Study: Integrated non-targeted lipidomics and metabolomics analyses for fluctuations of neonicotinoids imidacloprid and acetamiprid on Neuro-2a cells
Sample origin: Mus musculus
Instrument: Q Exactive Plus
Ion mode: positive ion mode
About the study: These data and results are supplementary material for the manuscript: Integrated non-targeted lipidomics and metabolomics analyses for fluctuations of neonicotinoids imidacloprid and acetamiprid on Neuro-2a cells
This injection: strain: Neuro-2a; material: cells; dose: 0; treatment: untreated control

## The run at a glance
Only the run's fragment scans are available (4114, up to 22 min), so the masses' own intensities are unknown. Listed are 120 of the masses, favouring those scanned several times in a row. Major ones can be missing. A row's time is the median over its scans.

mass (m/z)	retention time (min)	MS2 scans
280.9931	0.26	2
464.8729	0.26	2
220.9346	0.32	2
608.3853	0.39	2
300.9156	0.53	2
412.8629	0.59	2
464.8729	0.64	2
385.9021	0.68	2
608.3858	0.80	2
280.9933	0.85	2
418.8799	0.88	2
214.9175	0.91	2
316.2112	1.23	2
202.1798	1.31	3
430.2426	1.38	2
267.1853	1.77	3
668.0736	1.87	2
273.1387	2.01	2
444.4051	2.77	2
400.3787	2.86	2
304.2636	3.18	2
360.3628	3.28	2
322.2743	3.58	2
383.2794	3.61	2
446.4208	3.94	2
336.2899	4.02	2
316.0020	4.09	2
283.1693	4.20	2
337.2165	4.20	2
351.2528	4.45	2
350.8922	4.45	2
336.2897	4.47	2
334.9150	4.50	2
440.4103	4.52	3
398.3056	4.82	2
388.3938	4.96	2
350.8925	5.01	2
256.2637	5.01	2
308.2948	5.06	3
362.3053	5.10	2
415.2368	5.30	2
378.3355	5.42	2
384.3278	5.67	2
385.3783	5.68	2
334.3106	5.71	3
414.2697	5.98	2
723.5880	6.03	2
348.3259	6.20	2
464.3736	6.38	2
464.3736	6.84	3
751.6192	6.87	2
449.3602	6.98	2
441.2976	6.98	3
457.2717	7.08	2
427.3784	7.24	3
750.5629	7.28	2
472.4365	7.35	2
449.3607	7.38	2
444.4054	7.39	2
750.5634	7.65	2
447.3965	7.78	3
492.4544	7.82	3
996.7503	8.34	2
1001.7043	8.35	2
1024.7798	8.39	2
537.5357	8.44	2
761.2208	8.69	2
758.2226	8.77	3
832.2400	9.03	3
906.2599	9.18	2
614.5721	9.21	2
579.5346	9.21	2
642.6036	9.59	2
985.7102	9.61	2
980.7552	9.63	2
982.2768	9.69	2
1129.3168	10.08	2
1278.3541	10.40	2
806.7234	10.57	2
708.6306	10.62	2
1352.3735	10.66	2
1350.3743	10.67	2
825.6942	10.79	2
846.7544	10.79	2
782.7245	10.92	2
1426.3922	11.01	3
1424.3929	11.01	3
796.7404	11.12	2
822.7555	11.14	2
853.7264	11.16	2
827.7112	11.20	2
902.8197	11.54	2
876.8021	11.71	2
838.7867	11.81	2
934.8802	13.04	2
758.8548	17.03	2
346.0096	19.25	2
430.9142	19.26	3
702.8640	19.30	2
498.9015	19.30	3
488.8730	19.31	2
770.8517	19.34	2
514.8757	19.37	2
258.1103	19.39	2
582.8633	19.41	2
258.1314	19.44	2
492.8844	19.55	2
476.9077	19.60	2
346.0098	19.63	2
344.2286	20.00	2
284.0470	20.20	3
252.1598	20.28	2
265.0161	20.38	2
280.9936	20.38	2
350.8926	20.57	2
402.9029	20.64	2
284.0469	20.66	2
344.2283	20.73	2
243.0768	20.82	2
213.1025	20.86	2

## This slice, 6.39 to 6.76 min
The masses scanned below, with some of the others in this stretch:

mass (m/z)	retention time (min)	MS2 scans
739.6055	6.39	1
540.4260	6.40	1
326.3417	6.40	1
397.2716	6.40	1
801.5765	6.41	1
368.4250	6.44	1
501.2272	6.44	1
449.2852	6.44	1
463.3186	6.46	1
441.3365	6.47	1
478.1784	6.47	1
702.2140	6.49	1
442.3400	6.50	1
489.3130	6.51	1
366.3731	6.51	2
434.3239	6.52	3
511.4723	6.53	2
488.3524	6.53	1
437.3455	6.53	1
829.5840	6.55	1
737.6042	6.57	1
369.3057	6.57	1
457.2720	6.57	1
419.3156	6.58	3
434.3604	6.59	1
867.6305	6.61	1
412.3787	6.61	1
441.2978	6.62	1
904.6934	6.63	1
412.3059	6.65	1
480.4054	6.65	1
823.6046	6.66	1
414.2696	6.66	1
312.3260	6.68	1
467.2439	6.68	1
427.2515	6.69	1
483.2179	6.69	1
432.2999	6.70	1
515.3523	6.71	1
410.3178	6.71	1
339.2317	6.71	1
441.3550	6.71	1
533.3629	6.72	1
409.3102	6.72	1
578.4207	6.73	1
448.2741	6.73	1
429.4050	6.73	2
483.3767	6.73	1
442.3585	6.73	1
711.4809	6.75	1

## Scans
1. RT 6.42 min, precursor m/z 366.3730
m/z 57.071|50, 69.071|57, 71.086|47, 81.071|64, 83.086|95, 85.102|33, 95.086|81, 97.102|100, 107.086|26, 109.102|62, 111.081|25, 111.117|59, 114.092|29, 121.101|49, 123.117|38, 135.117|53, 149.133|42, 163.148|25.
Ion C24H48NO+, likely [M+H]+ of C24H47NO; structure open. Class: Fatty Acyls.
Peak formulas, by exact mass: 57.071 C4H9+; 69.071 C5H9+; 71.086 C5H11+; 81.071 C6H9+; 83.086 C6H11+; 85.102 C6H13+; 95.086 C7H11+; 97.102 C7H13+; 107.086 C8H11+; 109.102 C8H13+; 111.081 C7H11O+; 111.117 C8H15+; 114.092 C6H12NO+; 121.101 C9H13+; 135.117 C10H15+; 149.133 C11H17+; 163.148 C12H19+

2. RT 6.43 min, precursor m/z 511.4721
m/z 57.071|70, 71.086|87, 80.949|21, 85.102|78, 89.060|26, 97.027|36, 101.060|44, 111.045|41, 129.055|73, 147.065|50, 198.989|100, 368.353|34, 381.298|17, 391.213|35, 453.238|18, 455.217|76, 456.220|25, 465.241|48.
The ion is C32H63O4+.

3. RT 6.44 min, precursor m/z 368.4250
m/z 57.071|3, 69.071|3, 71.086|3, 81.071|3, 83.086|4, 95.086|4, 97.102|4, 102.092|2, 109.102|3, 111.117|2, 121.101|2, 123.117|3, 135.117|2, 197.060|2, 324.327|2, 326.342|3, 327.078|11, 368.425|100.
Low-mass fragments fit 135.117 C10H15+, 121.101 C9H13+, 111.117 C8H15+, 109.102 C8H13+, 102.092 C5H12NO+, 97.102 C7H13+, 95.086 C7H11+, 83.086 C6H11+, 81.071 C6H9+, 71.086 C5H11+, 69.071 C5H9+, 57.071 C4H9+. Formula: undetermined. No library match.

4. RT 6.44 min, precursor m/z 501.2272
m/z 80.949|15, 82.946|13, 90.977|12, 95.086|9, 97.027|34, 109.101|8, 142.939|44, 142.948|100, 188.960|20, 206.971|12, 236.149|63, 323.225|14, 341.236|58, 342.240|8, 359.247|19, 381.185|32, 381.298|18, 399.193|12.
Low-mass fragments fit 109.101 C8H13+, 95.086 C7H11+. Formula: undetermined. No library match.

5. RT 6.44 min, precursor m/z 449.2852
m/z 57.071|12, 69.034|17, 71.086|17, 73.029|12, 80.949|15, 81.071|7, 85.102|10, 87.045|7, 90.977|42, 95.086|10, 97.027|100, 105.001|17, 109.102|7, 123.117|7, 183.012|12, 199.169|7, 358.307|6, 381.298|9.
Low-mass fragments fit 109.102 C8H13+, 95.086 C7H11+, 87.045 C4H7O2+, 85.102 C6H13+, 81.071 C6H9+, 73.029 C3H5O2+, 71.086 C5H11+, 69.034 C4H5O+, 57.071 C4H9+. Formula: undetermined. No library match.

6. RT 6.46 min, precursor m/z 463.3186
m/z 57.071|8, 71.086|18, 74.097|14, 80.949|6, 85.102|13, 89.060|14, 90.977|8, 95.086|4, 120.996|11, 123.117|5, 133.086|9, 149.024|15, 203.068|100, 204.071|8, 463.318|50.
Ion C29H44NaO3+, likely [M+Na]+ of C29H44O3; structure open.
Peak formulas, by exact mass: 57.071 C4H9+; 71.086 C5H11+; 85.102 C6H13+; 95.086 C7H11+; 149.024 C8H5O3+; 203.068 C10H12NaO3+; 463.318 precursor

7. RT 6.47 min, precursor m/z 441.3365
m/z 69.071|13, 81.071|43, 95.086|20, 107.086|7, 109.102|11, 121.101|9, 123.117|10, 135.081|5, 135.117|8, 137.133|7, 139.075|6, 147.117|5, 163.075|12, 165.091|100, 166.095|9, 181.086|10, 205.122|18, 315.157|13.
Appears at about the same time as scan 6, and the two masses fit one molecule, C29H44O3, as [M+Na]+ there and [M+H]+ here. The ion is then C29H45O3+.
Peak formulas, by exact mass: 69.071 C5H9+; 81.071 C6H9+; 95.086 C7H11+; 107.086 C8H11+; 109.102 C8H13+; 121.101 C9H13+; 135.081 C9H11O+; 135.117 C10H15+; 137.133 C10H17+; 139.075 C8H11O2+; 147.117 C11H15+; 163.075 C10H11O2+; 165.091 C10H13O2+; 181.086 C10H13O3+; 205.122 C13H17O2+
Possible structures for C29H44O3 [M+H]+ (probability): Vatiquinone, CC(C)=CCCC(C)=CCCC(C)=CCCC(C)(O)CCC1=C(C)C(=O)C(C)=C(C)C1=O 41%; 13'-hydroxy-alpha-tocotrienol, CC(=CCCC(C)=CCCC(C)=CCCC1(C)CCc2c(C)c(O)c(C)c(C)c2O1)CO 13%; CC(C)=CCCC(C)=CCCC(C)=CCCC1(C)CCc2c(CO)c(O)c(C)c(C)c2O1 6%; something else 40%

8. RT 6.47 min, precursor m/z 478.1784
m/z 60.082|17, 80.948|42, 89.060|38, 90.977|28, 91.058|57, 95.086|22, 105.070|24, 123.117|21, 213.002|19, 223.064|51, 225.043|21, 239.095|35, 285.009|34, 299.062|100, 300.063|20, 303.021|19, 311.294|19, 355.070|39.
Low-mass fragments fit 105.070 C8H9+, 95.086 C7H11+, 89.060 C4H9O2+, 60.082 C3H10N+. Often a marker: 89.060 (polyethylene glycol unit); isomers are possible. Formula: undetermined. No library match.

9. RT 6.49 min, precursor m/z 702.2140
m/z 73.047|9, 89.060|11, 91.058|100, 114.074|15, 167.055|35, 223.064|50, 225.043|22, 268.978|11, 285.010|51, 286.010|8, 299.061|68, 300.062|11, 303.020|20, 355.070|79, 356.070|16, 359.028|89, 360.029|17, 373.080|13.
Likely siloxane background ion.

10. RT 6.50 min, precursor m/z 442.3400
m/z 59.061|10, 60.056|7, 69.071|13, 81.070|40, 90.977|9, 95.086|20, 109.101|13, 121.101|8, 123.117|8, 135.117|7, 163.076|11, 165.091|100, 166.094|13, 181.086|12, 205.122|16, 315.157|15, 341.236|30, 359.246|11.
Ion C29H45O3+, likely [M+H]+ of C29H44O3; structure open. Class: Prenol lipids. The selected precursor is its M+1 isotope peak.

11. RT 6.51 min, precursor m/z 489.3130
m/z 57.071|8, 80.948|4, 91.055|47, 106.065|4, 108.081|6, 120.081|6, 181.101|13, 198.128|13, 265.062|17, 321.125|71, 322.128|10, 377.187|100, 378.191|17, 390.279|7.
Ion C29H46O4P+, likely [M+H]+ of C29H45O4P; structure open. A better scan would help confirm this.
Peak formulas, by exact mass: 57.071 C4H9+; 91.055 C7H7+; 181.101 C14H13+; 265.062 C13H14O4P+; 321.125 C17H22O4P+ loss of C12H24; 377.187 C21H30O4P+ loss of C8H16

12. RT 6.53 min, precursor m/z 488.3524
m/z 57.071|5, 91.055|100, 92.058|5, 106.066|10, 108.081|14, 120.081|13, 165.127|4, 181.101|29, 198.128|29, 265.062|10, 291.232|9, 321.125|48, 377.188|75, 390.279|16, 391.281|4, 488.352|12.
Low-mass fragments fit 120.081 C8H10N+, 108.081 C7H10N+, 106.066 C7H8N+, 91.055 C7H7+, 57.071 C4H9+. Often a marker: 91.055 (benzyl or tropylium); isomers are possible. Formula: undetermined. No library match.

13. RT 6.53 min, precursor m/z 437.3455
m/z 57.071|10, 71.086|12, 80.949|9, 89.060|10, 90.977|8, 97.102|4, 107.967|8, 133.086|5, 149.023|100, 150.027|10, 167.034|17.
Low-mass fragments fit 89.060 C4H9O2+, 71.086 C5H11+, 57.071 C4H9+. Formula: undetermined. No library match.

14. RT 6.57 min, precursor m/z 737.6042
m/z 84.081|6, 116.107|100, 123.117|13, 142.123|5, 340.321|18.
Tentative formulas, best first: C43H81N2O7+, score 0.60. Under C43H81N2O7+: assigned ions: 340.321 C21H42NO2+, 142.123 C8H16NO+, 116.107 C6H14NO+, 84.081 C5H10N+. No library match.

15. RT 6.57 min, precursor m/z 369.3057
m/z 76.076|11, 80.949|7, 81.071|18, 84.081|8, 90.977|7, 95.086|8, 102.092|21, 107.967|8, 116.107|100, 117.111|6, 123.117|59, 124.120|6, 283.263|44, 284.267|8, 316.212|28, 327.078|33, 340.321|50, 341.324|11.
Low-mass fragments fit 116.107 C6H14NO+, 102.092 C5H12NO+, 95.086 C7H11+, 84.081 C5H10N+, 81.071 C6H9+, 76.076 C3H10NO+. Formula: undetermined. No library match.

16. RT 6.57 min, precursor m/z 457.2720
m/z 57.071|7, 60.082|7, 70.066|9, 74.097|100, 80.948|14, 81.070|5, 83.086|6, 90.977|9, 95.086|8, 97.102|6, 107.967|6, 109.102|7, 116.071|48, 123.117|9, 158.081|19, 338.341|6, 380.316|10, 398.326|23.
The ion is C26H42KO4+. This ion alone may not settle the call. Some main peaks are unassigned, so the spectrum may be mixed.

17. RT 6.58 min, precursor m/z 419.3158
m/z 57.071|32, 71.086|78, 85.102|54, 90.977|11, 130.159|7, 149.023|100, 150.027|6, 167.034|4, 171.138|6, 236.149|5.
Tentative formulas, best first: C26H43O4+, score 0.84. Under C26H43O4+: peaks explained: 171.138 C10H19O2+, 167.034 C8H7O4+, 149.023 C8H5O3+, 85.102 C6H13+, 71.086 C5H11+, 57.071 C4H9+. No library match. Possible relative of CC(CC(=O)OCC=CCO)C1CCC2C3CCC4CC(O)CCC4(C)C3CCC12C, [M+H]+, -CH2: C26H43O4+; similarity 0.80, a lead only.

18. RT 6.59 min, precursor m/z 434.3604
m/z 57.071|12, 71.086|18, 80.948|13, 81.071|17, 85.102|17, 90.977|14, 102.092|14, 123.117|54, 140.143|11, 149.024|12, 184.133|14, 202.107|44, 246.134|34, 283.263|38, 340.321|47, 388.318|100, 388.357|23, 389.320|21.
Tentative composition C25H49NNaO3+. This ion alone may not settle the call.

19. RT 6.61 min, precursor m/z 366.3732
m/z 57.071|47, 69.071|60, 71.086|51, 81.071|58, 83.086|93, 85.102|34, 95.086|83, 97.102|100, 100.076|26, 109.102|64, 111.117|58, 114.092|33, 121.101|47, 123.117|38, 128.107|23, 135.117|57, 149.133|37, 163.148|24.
A weak lead: FA 24:1 amide, C24H47NO, [M+H]+.
Peak formulas, by exact mass: 57.071 C4H9+; 69.071 C5H9+; 71.086 C5H11+; 81.071 C6H9+; 83.086 C6H11+; 85.102 C6H13+; 95.086 C7H11+; 97.102 C7H13+; 100.076 C5H10NO+; 109.102 C8H13+; 111.117 C8H15+; 114.092 C6H12NO+; 121.101 C9H13+; 128.107 C7H14NO+; 135.117 C10H15+; 149.133 C11H17+; 163.148 C12H19+

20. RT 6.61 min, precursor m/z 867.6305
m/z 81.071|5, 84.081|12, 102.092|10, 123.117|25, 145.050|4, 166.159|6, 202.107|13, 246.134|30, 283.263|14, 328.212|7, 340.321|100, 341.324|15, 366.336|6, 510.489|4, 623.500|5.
Low-mass fragments fit 166.159 C11H20N+, 102.092 C5H12NO+, 84.081 C5H10N+, 81.071 C6H9+. Formula: undetermined. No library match.

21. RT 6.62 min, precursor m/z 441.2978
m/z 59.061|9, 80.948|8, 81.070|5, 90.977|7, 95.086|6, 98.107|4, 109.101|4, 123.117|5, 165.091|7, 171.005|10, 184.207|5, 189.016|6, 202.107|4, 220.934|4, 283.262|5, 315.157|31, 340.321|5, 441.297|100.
Tentatively Diisononyl phthalate, CC(C)CCCCCCOC(=O)c1ccccc1C(=O)OCCCCCCC(C)C or a related isomer (C26H42O4, [M+Na]+).
Peak formulas, by exact mass: 81.070 C6H9+; 95.086 C7H11+; 109.101 C8H13+; 165.091 C10H13O2+; 189.016 C8H6NaO4+; 315.157 C17H24NaO4+ loss of C9H18; 441.297 precursor
Possible structures for C26H42O4 [M+Na]+ (probability): Diisononyl phthalate, CC(C)CCCCCCOC(=O)c1ccccc1C(=O)OCCCCCCC(C)C 38%; bis(4,6-dimethylheptyl) benzene-1,2-dicarboxylate, CC(C)CC(C)CCCOC(=O)c1ccccc1C(=O)OCCCC(C)CC(C)C 5%; Bis(3,5,5-trimethylhexyl) phthalate, CC(CCOC(=O)c1ccccc1C(=O)OCCC(C)CC(C)(C)C)CC(C)(C)C 5%; CCCCCCCCCOC(=O)c1ccccc1C(=O)OCCC(C)CC(C)(C)C 5%; CCCCC(C)CCCOC(=O)c1ccccc1C(=O)OCCCCCCC(C)C 3%; something else 44%

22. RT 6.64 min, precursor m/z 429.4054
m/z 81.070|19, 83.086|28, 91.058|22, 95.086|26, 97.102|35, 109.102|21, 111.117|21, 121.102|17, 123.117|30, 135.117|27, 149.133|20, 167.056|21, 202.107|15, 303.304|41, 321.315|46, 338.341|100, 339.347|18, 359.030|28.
Tentative composition C25H53N2O3+. A better scan would help confirm this.

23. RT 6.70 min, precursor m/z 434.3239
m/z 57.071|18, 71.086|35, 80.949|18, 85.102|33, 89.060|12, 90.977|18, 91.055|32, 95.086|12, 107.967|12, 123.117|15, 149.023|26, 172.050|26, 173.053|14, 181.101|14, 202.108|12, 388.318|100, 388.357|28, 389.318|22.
Low-mass fragments fit 95.086 C7H11+, 91.055 C7H7+, 89.060 C4H9O2+, 85.102 C6H13+, 71.086 C5H11+, 57.071 C4H9+. Often a marker: 91.055 (benzyl or tropylium); isomers are possible. Formula: undetermined. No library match.

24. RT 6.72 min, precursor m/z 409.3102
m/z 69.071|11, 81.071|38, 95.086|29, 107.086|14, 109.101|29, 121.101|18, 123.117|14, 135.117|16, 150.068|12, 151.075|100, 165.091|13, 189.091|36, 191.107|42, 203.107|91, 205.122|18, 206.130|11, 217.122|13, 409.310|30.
The ion is C28H41O2+. Class: Prenol lipids.
Peak formulas, by exact mass: 69.071 C5H9+; 81.071 C6H9+; 95.086 C7H11+; 107.086 C8H11+; 109.101 C8H13+; 121.101 C9H13+; 135.117 C10H15+; 150.068 C9H10O2+•; 151.075 C9H11O2+; 165.091 C10H13O2+; 189.091 C12H13O2+; 191.107 C12H15O2+; 203.107 C13H15O2+; 205.122 C13H17O2+; 217.122 C14H17O2+ loss of C14H24; 409.310 precursor
Possible structures for C28H42O3 [M+H-H2O]+ (probability): 13'-Hydroxy-gamma-tocotrienol, CC(=CCCC(C)=CCCC(C)=CCCC1(C)CCc2cc(O)c(C)c(C)c2O1)CO 12%; something else 88%

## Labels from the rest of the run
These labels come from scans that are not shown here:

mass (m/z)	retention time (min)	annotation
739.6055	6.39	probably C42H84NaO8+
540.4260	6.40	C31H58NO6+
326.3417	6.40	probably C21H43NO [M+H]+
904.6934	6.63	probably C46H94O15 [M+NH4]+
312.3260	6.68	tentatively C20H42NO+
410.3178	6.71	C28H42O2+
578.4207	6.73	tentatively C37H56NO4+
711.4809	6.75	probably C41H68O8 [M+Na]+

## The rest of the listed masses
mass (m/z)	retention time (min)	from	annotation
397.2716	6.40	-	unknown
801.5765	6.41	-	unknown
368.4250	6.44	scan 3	unknown
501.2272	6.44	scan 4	unknown
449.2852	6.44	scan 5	unknown
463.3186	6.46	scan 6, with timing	probably [M+Na]+ of the molecule that gives 441.3365 (C29H44O3)
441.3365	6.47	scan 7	probably C29H44O3 [M+H]+
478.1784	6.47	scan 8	unknown
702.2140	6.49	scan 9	probably a siloxane background ion
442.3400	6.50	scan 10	perhaps an isotope peak of C29H45O3+
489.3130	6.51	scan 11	probably C29H45O4P [M+H]+
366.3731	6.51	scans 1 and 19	tentatively FA 24:1 amide, C24H47NO [M+H]+, usually a lab contaminant
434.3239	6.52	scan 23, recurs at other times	unknown (perhaps background, or a peak's tail)
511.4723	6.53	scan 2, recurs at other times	probably C32H63O4+ (perhaps background, or a peak's tail)
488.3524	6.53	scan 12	unknown
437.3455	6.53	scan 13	unknown
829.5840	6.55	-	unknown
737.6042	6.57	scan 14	unknown
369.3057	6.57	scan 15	unknown
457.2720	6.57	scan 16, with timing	probably [M+K]+ of the molecule that gives 441.2978 (tentatively Diisononyl phthalate or an isomer), usually a lab contaminant
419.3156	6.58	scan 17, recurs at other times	unknown (perhaps background, or a peak's tail)
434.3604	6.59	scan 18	tentatively C25H49NNaO3+
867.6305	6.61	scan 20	unknown
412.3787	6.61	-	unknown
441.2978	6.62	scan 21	tentatively Diisononyl phthalate or an isomer, C26H42O4 [M+Na]+, usually a lab contaminant
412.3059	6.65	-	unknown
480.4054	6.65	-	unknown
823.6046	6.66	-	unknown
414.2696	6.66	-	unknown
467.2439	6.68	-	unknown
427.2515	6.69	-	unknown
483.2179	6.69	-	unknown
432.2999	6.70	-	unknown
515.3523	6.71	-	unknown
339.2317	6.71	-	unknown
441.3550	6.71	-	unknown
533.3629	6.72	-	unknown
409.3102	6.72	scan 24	C28H41O2+
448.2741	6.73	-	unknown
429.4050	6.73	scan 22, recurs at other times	tentatively C25H53N2O3+ (perhaps background, or a peak's tail)
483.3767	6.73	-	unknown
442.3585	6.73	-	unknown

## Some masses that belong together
- At 6.47 min, 2 masses probably come from one molecule, C29H44O3: 441.3365 [M+H]+ and 463.3186 [M+Na]+.
- At 6.62 min, 2 masses probably come from one molecule, tentatively Diisononyl phthalate or an isomer (C26H42O4), usually a lab contaminant: 441.2978 [M+Na]+ and 457.2720 [M+K]+.